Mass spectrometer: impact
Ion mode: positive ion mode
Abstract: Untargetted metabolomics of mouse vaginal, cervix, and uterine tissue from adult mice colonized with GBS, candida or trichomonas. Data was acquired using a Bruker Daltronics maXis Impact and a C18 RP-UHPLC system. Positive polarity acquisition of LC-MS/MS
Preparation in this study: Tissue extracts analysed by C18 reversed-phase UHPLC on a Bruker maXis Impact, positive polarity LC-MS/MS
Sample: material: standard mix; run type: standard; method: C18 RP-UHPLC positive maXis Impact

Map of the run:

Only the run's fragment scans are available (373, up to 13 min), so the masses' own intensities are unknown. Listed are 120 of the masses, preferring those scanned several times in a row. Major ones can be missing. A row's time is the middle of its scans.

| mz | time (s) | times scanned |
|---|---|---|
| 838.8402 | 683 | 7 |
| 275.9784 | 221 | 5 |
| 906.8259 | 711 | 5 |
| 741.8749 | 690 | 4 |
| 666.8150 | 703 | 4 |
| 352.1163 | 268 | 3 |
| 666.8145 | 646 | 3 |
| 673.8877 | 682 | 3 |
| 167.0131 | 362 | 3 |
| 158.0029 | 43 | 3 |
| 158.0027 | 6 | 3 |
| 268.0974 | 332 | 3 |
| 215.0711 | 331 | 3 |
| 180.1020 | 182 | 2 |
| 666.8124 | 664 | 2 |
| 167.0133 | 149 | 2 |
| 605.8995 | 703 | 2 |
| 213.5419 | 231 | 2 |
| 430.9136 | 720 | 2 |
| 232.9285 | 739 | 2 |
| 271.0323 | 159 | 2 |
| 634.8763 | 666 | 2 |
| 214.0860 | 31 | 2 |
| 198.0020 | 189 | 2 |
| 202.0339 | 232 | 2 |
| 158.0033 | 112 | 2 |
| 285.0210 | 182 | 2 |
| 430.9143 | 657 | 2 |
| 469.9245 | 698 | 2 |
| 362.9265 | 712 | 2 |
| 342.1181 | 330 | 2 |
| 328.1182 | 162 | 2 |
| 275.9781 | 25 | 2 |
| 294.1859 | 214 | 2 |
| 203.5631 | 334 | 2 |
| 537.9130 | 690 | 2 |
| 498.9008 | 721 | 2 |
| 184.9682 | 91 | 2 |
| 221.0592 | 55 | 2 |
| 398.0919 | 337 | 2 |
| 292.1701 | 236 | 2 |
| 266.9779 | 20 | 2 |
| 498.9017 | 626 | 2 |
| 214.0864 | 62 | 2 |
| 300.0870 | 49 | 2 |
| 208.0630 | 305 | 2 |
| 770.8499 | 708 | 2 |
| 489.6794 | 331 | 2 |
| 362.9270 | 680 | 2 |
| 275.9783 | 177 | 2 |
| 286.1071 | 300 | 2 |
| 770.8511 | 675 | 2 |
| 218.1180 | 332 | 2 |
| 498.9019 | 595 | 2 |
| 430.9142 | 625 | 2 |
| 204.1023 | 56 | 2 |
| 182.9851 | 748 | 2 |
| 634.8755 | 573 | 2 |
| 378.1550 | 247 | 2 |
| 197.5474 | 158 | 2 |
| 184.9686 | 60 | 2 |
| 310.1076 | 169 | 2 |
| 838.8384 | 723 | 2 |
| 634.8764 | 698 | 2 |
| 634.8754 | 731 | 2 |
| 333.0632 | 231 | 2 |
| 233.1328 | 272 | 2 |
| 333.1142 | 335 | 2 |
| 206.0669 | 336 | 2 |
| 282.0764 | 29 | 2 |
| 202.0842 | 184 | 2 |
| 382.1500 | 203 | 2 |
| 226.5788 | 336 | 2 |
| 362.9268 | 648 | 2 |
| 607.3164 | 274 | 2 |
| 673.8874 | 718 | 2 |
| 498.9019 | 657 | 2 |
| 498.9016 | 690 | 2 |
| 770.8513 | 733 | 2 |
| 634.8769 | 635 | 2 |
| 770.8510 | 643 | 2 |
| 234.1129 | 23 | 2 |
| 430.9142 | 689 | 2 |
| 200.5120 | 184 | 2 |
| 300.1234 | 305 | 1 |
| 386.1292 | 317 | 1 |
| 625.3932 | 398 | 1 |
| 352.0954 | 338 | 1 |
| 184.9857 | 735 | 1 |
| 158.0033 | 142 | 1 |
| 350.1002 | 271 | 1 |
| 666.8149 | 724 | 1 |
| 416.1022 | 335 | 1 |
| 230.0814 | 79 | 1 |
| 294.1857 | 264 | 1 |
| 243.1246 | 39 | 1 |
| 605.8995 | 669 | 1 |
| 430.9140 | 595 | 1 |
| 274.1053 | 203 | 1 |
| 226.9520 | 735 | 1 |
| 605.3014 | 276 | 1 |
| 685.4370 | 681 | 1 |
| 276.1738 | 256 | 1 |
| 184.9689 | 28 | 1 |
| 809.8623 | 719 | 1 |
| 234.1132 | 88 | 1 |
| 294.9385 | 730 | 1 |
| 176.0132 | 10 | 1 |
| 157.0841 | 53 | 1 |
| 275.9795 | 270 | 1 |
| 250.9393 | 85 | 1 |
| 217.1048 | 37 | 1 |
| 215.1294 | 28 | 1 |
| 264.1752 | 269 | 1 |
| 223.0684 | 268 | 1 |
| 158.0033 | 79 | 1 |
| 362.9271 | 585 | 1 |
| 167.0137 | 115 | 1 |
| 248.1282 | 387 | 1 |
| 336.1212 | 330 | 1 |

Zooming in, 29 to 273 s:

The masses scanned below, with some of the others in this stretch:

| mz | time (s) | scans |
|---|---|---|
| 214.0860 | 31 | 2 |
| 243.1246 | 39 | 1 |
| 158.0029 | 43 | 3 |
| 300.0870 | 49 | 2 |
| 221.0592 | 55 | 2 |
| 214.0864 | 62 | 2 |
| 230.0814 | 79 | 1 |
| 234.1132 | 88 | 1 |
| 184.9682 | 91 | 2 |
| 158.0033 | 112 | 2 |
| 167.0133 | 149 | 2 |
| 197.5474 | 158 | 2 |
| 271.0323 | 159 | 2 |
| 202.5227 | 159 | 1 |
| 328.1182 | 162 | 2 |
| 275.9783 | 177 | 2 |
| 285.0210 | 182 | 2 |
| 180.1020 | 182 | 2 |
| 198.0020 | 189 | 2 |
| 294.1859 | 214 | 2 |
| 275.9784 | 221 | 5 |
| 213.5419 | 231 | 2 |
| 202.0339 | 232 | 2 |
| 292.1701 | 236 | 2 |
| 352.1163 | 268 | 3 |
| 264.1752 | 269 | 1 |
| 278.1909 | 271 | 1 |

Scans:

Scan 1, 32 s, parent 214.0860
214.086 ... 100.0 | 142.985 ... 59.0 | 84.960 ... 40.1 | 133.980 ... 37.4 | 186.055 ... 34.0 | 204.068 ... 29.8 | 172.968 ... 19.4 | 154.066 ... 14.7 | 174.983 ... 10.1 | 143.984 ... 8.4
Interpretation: Likely calcium adduct ion: CaC7H19O3Na+.

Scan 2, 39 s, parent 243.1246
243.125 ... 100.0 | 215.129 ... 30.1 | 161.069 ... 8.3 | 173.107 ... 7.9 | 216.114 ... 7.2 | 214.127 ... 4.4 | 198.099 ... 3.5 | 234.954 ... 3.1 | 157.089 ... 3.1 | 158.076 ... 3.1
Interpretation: Losses from the precursor: HCN to 216.114, CO to 215.129. Ion C13H15N4O+, likely [M+H]+ of C13H14N4O; structure open. This scan alone may not settle the call.
Ranked candidates for C13H14N4O [M+H]+: 12% N-[4-[(4,6-dimethylpyrimidin-2-yl)amino]phenyl]formamide, Cc1cc(C)nc(Nc2ccc(NC=O)cc2)n1; 88% something else

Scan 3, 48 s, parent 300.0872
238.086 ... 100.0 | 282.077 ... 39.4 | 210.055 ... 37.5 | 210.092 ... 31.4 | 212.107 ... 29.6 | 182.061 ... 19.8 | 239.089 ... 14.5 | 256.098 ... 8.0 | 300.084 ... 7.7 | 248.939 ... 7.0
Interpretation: Losses from the precursor: H2O to 282.077. Ion C16H14NO5+, likely [M+H]+ of C16H13NO5; structure open.

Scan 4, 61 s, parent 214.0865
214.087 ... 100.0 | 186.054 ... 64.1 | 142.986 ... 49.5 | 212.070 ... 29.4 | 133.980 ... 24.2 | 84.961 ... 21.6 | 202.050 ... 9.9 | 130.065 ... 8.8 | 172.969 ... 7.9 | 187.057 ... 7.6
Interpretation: Losses from the precursor: C2H4 to 186.054. Ion formula C13H12NO2+; adduct and structure open. This scan alone may not settle the call.

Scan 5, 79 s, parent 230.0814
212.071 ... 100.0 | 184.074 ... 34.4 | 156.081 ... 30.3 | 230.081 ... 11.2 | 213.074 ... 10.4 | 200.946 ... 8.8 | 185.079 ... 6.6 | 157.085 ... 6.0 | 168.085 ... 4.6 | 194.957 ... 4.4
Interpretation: Losses from the precursor: H2O to 212.071, C2H2O3 to 156.081.

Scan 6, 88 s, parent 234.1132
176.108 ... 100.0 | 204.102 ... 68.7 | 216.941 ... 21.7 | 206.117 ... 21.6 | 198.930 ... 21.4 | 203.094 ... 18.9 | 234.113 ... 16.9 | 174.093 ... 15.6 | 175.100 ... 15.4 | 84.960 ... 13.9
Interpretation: Losses from the precursor: CH2O to 204.102, C2H4O2 to 174.093. Ion formula probably C13H16NO3+. This spectrum alone may not be enough to confirm it.

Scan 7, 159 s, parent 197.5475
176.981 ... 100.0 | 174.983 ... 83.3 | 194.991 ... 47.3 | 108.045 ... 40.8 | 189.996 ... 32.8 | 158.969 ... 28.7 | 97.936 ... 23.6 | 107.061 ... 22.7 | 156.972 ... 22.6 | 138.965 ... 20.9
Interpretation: No confident match or formula.

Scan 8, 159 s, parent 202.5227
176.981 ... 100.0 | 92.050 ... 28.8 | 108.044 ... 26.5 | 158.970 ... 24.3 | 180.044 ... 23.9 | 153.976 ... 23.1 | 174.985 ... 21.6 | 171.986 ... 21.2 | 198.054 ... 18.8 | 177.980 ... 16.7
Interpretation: Unknown.

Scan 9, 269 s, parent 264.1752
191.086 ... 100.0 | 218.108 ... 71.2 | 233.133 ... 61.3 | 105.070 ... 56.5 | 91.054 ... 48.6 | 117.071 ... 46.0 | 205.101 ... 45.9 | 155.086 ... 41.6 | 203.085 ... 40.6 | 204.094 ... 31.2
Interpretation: Ion formula C19H22N+; adduct and structure open.

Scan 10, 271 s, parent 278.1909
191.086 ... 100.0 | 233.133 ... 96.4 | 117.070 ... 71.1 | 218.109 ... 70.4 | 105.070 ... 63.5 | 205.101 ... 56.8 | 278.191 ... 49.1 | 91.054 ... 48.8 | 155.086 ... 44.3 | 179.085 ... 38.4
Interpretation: [M+H]+ of Amitriptyline (C20H23N); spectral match. CN(C)CCC=C1c2ccccc2CCc2ccccc21

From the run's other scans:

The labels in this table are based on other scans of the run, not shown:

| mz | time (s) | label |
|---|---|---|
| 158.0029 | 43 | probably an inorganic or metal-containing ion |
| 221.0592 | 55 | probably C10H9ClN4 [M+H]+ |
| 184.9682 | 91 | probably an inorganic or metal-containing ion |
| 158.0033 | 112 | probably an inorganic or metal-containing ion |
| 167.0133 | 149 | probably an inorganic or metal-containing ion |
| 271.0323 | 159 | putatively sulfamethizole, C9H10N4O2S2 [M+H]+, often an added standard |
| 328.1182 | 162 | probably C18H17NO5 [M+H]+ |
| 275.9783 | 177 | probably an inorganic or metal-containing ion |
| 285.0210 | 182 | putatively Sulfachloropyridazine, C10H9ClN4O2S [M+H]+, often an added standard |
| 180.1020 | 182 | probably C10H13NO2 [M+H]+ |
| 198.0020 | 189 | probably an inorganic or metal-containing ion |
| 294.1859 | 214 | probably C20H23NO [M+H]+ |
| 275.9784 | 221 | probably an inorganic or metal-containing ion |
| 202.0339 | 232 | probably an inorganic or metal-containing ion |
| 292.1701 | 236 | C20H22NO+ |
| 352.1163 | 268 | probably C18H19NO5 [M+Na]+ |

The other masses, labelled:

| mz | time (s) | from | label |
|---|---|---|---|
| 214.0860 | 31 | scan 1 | probably a calcium adduct ion |
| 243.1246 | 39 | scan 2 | probably C13H14N4O [M+H]+ |
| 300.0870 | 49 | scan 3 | probably C16H13NO5 [M+H]+ |
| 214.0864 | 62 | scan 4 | probably C13H12NO2+ |
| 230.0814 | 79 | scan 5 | unknown |
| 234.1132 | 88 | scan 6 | tentatively C13H16NO3+ |
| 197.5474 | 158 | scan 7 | unknown |
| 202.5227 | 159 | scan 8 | unknown |
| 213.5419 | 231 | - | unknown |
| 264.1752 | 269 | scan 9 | C19H22N+ |
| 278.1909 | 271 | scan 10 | putatively Amitriptyline, C20H23N [M+H]+ |